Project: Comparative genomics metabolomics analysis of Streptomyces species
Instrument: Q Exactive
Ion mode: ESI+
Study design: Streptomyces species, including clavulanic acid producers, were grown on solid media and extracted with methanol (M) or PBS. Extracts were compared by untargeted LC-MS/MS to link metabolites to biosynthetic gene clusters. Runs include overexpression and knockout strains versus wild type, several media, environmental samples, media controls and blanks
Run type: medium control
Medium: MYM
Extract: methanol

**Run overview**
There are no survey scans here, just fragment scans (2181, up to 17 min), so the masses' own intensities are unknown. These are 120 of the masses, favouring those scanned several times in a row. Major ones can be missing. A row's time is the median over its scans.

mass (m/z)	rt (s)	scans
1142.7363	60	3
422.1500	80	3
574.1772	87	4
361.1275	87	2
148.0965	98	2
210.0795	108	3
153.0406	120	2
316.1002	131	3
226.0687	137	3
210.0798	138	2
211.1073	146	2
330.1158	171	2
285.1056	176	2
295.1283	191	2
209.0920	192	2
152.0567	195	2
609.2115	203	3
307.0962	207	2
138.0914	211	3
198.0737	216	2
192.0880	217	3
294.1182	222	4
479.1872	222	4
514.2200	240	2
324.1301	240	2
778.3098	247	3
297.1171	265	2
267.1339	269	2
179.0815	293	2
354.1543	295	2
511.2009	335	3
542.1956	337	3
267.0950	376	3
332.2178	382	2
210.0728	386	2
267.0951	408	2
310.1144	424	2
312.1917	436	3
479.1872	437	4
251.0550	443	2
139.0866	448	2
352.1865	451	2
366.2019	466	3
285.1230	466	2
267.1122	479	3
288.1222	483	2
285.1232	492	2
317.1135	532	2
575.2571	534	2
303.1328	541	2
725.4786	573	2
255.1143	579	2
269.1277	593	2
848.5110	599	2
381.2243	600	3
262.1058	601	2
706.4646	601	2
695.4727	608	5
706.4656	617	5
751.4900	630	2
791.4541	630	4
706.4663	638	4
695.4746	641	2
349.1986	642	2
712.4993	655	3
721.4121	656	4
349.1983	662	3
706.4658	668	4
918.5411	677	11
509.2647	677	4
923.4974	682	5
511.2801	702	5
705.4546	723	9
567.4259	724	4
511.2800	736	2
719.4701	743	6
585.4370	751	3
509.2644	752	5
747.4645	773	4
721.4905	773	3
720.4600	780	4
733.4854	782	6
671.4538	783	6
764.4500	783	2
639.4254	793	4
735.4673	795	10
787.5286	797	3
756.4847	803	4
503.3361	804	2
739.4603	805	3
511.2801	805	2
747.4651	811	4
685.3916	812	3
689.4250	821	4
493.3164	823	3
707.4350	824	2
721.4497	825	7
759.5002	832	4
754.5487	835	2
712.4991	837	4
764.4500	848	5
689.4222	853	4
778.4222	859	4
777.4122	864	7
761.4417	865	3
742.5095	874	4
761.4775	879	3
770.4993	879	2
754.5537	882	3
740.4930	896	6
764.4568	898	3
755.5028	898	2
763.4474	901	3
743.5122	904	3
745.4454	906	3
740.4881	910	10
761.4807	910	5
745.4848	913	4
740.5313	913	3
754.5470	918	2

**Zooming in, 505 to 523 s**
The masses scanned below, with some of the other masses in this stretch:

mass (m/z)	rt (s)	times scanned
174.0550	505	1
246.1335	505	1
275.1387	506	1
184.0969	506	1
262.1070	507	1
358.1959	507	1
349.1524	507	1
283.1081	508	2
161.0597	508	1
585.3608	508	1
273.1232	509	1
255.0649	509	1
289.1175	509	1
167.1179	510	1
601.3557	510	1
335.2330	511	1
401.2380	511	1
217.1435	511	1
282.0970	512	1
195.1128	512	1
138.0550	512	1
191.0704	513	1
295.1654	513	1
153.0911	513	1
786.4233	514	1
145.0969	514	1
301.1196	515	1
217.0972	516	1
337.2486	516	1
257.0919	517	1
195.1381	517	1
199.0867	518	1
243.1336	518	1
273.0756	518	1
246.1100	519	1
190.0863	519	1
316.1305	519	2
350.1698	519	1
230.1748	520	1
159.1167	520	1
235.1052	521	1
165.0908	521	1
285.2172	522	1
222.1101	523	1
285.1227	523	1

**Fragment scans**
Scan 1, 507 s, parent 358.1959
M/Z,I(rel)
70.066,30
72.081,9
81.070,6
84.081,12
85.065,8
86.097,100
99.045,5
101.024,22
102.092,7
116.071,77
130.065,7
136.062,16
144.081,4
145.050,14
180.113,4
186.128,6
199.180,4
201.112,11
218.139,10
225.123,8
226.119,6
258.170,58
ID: C16H28N3O6+; most likely C16H27N3O6 as [M+H]+. No structure assigned.
Peaks:
70.066: C4H8N+
72.081: C4H10N+
81.070: C6H9+
84.081: C5H10N+
85.065: C5H9O+
86.097: C5H12N+
99.045: C5H7O2+
101.024: C4H5O3+
102.092: C5H12NO+
116.071: C5H10NO2+
130.065: C9H8N+
144.081: C10H10N+
145.050: C6H9O4+
180.113: C9H14N3O+
186.128: C13H16N+
199.180: C11H23N2O+
201.112: C10H17O4+
218.139: C10H20NO4+
225.123: C11H17N2O3+
226.119: C10H16N3O3+
258.170: C13H24NO4+

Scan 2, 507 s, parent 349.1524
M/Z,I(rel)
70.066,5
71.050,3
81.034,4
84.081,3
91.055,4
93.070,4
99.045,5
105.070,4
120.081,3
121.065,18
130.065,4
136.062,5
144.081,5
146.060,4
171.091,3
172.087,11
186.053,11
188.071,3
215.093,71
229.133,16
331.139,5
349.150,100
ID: Low-mass fragments fit 172.087 C10H10N3+, 144.081 C10H10N+, 136.062 C5H6N5+, 130.065 C9H8N+, 121.065 C8H9O+, 105.070 C8H9+, 99.045 C5H7O2+, 93.070 C7H9+, 91.055 C7H7+, 81.034 C5H5O+. Formula: undetermined. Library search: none.

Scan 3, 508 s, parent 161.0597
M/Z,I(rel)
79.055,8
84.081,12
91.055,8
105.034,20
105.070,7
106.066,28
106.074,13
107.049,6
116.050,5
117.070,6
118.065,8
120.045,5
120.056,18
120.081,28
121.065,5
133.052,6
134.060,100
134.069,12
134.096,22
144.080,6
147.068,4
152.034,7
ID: Low-mass fragments fit 121.065 C8H9O+, 120.056 C6H6N3+, 117.070 C9H9+, 107.049 C7H7O+, 105.070 C8H9+, 91.055 C7H7+, 84.081 C5H10N+, 79.055 C6H7+. Formula: undetermined. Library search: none.

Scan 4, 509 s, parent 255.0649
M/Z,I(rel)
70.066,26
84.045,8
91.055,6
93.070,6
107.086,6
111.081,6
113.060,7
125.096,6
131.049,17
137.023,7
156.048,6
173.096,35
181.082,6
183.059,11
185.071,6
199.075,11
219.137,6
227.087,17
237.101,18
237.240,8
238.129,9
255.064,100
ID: Low-mass fragments fit 113.060 C6H9O2+, 111.081 C7H11O+, 93.070 C7H9+, 91.055 C7H7+, 84.045 C4H6NO+. Formula: undetermined. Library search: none.

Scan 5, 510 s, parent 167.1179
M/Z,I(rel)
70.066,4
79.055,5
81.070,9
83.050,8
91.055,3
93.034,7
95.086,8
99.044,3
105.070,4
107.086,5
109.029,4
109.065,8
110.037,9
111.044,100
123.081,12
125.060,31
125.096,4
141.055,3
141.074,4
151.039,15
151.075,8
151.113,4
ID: Best ion formula, uncertain: C9H15N2O+. A better scan would help confirm this. Some main peaks are unassigned, so the spectrum may be mixed.

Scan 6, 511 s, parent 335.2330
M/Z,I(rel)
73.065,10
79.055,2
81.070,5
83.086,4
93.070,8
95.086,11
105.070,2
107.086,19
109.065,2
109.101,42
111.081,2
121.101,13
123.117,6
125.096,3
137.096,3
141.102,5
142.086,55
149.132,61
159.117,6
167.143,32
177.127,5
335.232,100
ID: C19H31N2O3+; most likely C19H30N2O3 as [M+H]+. No structure assigned.
Peaks:
73.065: C4H9O+
81.070: C6H9+
83.086: C6H11+
93.070: C7H9+
95.086: C7H11+
107.086: C8H11+
109.101: C8H13+
121.101: C9H13+
123.117: C9H15+
125.096: C8H13O+
137.096: C9H13O+
141.102: C7H13N2O+
142.086: C7H12NO2+
149.132: C11H17+
159.117: C12H15+
167.143: C11H19O+
177.127: C12H17O+
335.232: C19H31N2O3+ precursor

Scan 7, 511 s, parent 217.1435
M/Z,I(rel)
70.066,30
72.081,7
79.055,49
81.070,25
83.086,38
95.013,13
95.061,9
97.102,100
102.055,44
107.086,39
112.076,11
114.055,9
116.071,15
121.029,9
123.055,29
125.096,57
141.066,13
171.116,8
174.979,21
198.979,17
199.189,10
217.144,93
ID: Low-mass fragments fit 125.096 C8H13O+, 97.102 C7H13+, 95.061 C5H7N2+, 83.086 C6H11+, 81.070 C6H9+, 72.081 C4H10N+. Formula: undetermined. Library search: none.

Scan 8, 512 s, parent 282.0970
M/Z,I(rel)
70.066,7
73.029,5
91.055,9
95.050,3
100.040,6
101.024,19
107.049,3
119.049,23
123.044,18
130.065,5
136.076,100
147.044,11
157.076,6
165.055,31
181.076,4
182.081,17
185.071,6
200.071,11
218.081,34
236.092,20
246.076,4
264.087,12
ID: [M+H]+ of C13H15NO6, probably O=C(O)CCC(=O)NC(Cc1ccc(O)cc1)C(=O)O. Likely class: Carboxylic acids and derivatives.
Possible structures for C13H15NO6 [M+H]+ (probability):
O=C(O)CCC(=O)NC(Cc1ccc(O)cc1)C(=O)O (0.73)
something else (0.27)
Peaks:
70.066: C4H8N+
73.029: C3H5O2+
91.055: C7H7+ benzyl/tropylium
100.040: C4H6NO2+
101.024: C4H5O3+ (*C(=O)CCC(=O)O)
119.049: C8H7O+
123.044: C7H7O2+
130.065: C9H8N+
136.076: C8H10NO+ tyrosine immonium
147.044: C9H7O2+
165.055: C9H9O3+ (*C(Cc1ccc(O)cc1)C(=O)O)
182.081: C9H12NO3+ (*NC(Cc1ccc(O)cc1)C(=O)O)
200.071: C12H10NO2+
218.081: C12H12NO3+
236.092: C12H14NO4+
246.076: C13H12NO4+
264.087: C13H14NO5+

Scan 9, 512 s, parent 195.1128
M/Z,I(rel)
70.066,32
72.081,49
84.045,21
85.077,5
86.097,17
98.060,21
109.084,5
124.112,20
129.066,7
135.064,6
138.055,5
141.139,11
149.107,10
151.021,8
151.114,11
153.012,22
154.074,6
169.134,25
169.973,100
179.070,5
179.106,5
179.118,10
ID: Best ion formula, uncertain: C10H15N2O2+.

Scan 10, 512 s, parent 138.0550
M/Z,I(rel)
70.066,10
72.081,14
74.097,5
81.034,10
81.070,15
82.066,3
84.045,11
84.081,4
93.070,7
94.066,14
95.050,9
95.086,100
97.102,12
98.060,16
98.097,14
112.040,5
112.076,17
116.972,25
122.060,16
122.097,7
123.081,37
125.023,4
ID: Best ion formula, uncertain: C7H8NO2+. Some main peaks are unassigned, so the spectrum may be mixed.

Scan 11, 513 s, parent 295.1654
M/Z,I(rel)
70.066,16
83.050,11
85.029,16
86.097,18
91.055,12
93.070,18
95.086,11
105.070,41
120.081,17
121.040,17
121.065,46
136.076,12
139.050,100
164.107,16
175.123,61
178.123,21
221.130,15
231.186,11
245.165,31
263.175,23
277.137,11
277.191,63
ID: Best ion formula, uncertain: C15H23N2O4+. A better scan would help confirm this.
Peaks:
70.066: C4H8N+
83.050: C5H7O+
85.029: C4H5O2+
86.097: C5H12N+
91.055: C7H7+
93.070: C7H9+
95.086: C7H11+
105.070: C8H9+
120.081: C8H10N+
121.040: C6H5N2O+
121.065: C8H9O+
136.076: C8H10NO+
139.050: C6H7N2O2+
164.107: C10H14NO+
175.123: C11H15N2+
178.123: C11H16NO+
221.130: C12H17N2O2+

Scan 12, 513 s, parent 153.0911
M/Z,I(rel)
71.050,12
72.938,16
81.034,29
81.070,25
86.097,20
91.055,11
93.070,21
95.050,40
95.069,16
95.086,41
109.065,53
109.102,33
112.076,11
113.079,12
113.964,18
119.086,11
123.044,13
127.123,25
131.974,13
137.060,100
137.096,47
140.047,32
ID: Mass differences fit CO2 to 109.102, C2H4O2 to 93.070. Low-mass fragments fit 137.096 C9H13O+, 123.044 C7H7O2+, 119.086 C9H11+, 112.076 C6H10NO+, 109.102 C8H13+, 109.065 C7H9O+, 95.086 C7H11+, 95.050 C6H7O+, 93.070 C7H9+, 91.055 C7H7+, 81.070 C6H9+, 81.034 C5H5O+. Formula: undetermined. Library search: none.

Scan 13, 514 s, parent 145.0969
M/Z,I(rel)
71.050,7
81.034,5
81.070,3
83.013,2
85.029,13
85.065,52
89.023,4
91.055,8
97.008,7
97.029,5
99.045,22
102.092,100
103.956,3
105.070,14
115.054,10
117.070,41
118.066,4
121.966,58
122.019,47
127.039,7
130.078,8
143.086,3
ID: Mass differences fit HNCO to 102.092. Low-mass fragments fit 102.092 C5H12NO+, 99.045 C5H7O2+, 85.065 C5H9O+, 85.029 C4H5O2+. Formula: undetermined. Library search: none.

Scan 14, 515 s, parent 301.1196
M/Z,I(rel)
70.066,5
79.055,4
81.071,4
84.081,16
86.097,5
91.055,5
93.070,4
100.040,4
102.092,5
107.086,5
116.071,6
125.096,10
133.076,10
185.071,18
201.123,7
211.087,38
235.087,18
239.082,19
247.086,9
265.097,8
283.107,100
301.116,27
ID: [M+H]+ of C16H16N2O4; best candidate, uncertain: 3,4,5-trihydroxy-1-(9H-pyrido[3,4-b]indol-1-yl)pentan-1-one, O=C(CC(O)C(O)CO)c1nccc2c1[nH]c1ccccc12.
Possible structures for C16H16N2O4 [M+H]+ (probability):
3,4,5-trihydroxy-1-(9H-pyrido[3,4-b]indol-1-yl)pentan-1-one, O=C(CC(O)C(O)CO)c1nccc2c1[nH]c1ccccc12 (0.59)
3,4,5-trihydroxy-2-(9H-pyrido[3,4-b]indol-1-yl)pentanal, O=CC(c1nccc2c1[nH]c1ccccc12)C(O)C(O)CO (0.03)
something else (0.38)
Peaks:
70.066: C4H8N+
84.081: C5H10N+
91.055: C7H7+
107.086: C8H11+
116.071: C5H10NO2+
125.096: C8H13O+
133.076: C8H9N2+
185.071: C11H9N2O+
211.087: C13H11N2O+
235.087: C15H11N2O+
239.082: C14H11N2O2+
247.086: C16H11N2O+
265.097: C16H13N2O2+
283.107: C16H15N2O3+
301.116: C16H17N2O4+ precursor

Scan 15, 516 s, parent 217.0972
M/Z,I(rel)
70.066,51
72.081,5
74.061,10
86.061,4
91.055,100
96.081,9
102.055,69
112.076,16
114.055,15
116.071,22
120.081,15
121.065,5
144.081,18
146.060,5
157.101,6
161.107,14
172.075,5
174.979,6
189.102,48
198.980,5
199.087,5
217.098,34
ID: [M+H]+ of C12H12N2O2; best candidate, uncertain: Cyclo-(dehydroAla-Phe), C=C1NC(=O)C(Cc2ccccc2)NC1=O.
Possible structures for C12H12N2O2 [M+H]+ (probability):
Cyclo-(dehydroAla-Phe), C=C1NC(=O)C(Cc2ccccc2)NC1=O (0.58)
something else (0.42)
Peaks:
70.066: C4H8N+
74.061: C3H8NO+
86.061: C4H8NO+
91.055: C7H7+
96.081: C6H10N+
102.055: C4H8NO2+
112.076: C6H10NO+
114.055: C5H8NO2+
120.081: C8H10N+
121.065: C8H9O+
144.081: C10H10N+
146.060: C9H8NO+
161.107: C10H13N2+
172.075: C11H10NO+
189.102: C11H13N2O+
199.087: C12H11N2O+
217.098: C12H13N2O2+ precursor

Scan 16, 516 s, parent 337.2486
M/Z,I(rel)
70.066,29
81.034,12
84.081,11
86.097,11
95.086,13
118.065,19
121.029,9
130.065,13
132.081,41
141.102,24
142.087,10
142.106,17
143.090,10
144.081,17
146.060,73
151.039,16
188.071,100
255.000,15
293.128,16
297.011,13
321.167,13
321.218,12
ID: Best ion formula, uncertain: C19H33N2O3+. Another ion of the same compound would help confirm this.
Peaks:
70.066: C4H8N+
81.034: C5H5O+
84.081: C5H10N+
86.097: C5H12N+
95.086: C7H11+
118.065: C8H8N+
121.029: C7H5O2+
130.065: C9H8N+
132.081: C9H10N+
141.102: C7H13N2O+
142.087: C7H12NO2+
144.081: C10H10N+
146.060: C9H8NO+
151.039: C8H7O3+
321.218: C18H29N2O3+

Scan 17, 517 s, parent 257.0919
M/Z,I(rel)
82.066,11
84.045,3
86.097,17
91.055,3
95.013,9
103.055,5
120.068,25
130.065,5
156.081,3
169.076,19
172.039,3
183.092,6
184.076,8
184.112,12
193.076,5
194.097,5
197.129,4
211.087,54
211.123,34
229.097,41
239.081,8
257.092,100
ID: Ion formula C14H13N2O3+; adduct and structure open.
Peaks:
82.066: C5H8N+
84.045: C4H6NO+
91.055: C7H7+
95.013: C5H3O2+
103.055: C8H7+
120.068: C7H8N2+•
130.065: C9H8N+
156.081: C11H10N+
169.076: C11H9N2+
172.039: C10H6NO2+
183.092: C12H11N2+
184.076: C12H10NO+
193.076: C13H9N2+
211.087: C13H11N2O+
229.097: C13H13N2O2+
239.081: C14H11N2O2+
257.092: C14H13N2O3+ precursor

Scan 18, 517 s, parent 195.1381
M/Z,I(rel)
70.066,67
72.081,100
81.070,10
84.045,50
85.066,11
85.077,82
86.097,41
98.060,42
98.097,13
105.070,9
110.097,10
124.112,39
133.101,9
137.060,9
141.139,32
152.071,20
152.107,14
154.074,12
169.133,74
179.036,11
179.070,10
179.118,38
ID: Low-mass fragments fit 152.107 C9H14NO+, 141.139 C8H17N2+, 133.101 C10H13+, 124.112 C8H14N+, 105.070 C8H9+, 86.097 C5H12N+, 81.070 C6H9+. Formula: undetermined. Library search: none.

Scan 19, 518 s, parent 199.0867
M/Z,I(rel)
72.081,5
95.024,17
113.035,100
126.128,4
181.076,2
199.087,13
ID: Ion formula C12H11N2O+; adduct and structure open. Another ion of the same compound would help confirm this. Some main peaks are unassigned, so the spectrum may be mixed.

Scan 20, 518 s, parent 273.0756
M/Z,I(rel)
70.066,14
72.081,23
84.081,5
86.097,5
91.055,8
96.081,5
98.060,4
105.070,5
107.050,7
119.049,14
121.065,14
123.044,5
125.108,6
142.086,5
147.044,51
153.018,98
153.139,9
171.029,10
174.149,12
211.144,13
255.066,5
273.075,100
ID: Low-mass fragments fit 142.086 C7H12NO2+, 125.108 C7H13N2+, 123.044 C7H7O2+, 121.065 C8H9O+, 107.050 C7H7O+, 105.070 C8H9+, 96.081 C6H10N+, 91.055 C7H7+, 86.097 C5H12N+. Formula: undetermined. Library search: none.

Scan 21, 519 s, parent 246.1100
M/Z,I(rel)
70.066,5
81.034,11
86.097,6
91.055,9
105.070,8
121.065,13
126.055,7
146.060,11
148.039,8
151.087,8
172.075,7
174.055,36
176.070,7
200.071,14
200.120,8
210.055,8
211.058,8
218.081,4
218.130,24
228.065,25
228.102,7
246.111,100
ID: Low-mass fragments fit 151.087 C8H11N2O+, 126.055 C6H8NO2+, 121.065 C8H9O+, 105.070 C8H9+, 91.055 C7H7+, 86.097 C5H12N+, 81.034 C5H5O+. Formula: undetermined. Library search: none.

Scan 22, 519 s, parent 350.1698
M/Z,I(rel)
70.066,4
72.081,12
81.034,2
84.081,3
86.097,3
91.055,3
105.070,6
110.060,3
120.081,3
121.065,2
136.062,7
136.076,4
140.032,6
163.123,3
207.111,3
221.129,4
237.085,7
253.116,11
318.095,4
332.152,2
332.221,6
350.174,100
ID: Mass differences fit C5H7NO3 to 221.129. Low-mass fragments fit 136.076 C8H10NO+, 136.062 C5H6N5+, 121.065 C8H9O+, 120.081 C8H10N+, 110.060 C6H8NO+, 105.070 C8H9+, 91.055 C7H7+, 86.097 C5H12N+, 84.081 C5H10N+, 81.034 C5H5O+. Formula: undetermined. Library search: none.

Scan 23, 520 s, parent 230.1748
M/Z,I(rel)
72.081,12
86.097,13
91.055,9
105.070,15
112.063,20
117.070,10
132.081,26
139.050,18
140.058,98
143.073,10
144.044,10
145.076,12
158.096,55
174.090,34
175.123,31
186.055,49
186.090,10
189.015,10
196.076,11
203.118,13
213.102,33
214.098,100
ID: Best ion formula, uncertain: C12H24NO3+. A better scan would help confirm this. Some main peaks are unassigned, so the spectrum may be mixed.

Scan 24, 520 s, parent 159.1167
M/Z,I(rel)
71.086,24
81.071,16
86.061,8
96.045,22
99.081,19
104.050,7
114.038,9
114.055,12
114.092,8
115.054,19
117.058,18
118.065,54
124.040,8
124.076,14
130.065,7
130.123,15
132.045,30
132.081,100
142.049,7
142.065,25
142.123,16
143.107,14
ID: Best ion formula, uncertain: C12H15+. Another ion of the same compound would help confirm this. Some main peaks are unassigned, so the spectrum may be mixed.

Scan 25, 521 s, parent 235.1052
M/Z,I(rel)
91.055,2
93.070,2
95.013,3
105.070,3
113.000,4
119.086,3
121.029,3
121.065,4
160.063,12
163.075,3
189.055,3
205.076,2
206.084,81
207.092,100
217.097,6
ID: Best ion formula, uncertain: C10H16N2NaO3+. Another ion of the same compound would help confirm this.

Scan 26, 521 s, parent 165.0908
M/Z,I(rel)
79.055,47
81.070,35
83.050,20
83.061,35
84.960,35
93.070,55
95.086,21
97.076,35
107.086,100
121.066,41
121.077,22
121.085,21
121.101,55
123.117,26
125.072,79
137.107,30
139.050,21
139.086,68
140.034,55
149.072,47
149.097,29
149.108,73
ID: Mass differences fit CO2 to 121.101. Low-mass fragments fit 149.097 C10H13O+, 121.101 C9H13+, 107.086 C8H11+, 97.076 C5H9N2+, 95.086 C7H11+, 93.070 C7H9+, 83.050 C5H7O+, 81.070 C6H9+, 79.055 C6H7+. Formula: undetermined. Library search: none.

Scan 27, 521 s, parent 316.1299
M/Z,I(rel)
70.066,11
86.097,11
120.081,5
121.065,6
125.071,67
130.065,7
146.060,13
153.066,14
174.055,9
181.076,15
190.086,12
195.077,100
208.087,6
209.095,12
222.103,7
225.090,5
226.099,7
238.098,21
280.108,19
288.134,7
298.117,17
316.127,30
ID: Mass differences fit 2 H2O to 280.108. Ranked ion formulas (unconfirmed): C16H18N3O4+ 0.65. Top candidate: [M+H]+ of C16H17N3O4. Assuming C16H18N3O4+: peaks explained: 280.108 C16H14N3O2+, 238.098 C14H12N3O+, 226.099 C13H12N3O+, 222.103 C14H12N3+, 208.087 C13H10N3+, 195.077 C9H11N2O3+, 190.086 C11H12NO2+, 181.076 C12H9N2+, 174.055 C10H8NO2+, 153.066 C7H9N2O2+, 146.060 C9H8NO+, 130.065 C9H8N+, 125.071 C6H9N2O+, 121.065 C8H9O+, 120.081 C8H10N+, 86.097 C5H12N+, 70.066 C4H8N+. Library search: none.

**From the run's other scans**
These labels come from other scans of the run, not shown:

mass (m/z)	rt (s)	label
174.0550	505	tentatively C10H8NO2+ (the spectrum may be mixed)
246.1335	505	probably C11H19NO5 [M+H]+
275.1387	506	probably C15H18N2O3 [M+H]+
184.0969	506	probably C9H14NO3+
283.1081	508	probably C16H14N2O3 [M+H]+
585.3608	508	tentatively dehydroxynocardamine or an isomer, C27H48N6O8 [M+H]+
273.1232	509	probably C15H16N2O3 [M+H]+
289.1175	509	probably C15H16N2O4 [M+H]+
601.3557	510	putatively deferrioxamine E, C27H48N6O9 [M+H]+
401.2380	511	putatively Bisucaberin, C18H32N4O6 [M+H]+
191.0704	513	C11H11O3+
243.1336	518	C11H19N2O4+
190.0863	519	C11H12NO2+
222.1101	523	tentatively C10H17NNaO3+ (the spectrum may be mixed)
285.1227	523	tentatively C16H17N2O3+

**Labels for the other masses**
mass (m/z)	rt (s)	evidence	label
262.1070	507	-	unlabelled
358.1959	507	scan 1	probably C16H27N3O6 [M+H]+
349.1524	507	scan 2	unlabelled
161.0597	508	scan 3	unlabelled
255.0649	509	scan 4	unlabelled
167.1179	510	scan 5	tentatively C9H15N2O+ (the spectrum may be mixed)
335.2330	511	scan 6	probably C19H30N2O3 [M+H]+
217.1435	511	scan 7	unlabelled
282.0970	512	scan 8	likely O=C(O)CCC(=O)NC(Cc1ccc(O)cc1)C(=O)O, C13H15NO6 [M+H]+
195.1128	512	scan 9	tentatively C10H15N2O2+
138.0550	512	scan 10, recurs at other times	tentatively C7H8NO2+ (the spectrum may be mixed) (perhaps background, or a peak's tail)
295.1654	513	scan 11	tentatively C15H23N2O4+
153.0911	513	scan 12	unlabelled
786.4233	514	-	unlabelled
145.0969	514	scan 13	unlabelled
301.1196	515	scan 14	tentatively 3,4,5-trihydroxy-1-(9H-pyrido[3,4-b]indol-1-yl)pentan-1-one, C16H16N2O4 [M+H]+
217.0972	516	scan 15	tentatively Cyclo-(dehydroAla-Phe), C12H12N2O2 [M+H]+
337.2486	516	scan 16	tentatively C19H33N2O3+
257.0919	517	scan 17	C14H13N2O3+
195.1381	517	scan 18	unlabelled
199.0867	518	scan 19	probably C12H11N2O+ (the spectrum may be mixed)
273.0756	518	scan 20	unlabelled
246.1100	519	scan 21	unlabelled
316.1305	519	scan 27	unlabelled
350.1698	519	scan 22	unlabelled
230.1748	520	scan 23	tentatively C12H24NO3+ (the spectrum may be mixed)
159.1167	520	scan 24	tentatively C12H15+ (the spectrum may be mixed)
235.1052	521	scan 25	tentatively C10H16N2NaO3+
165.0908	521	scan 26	unlabelled
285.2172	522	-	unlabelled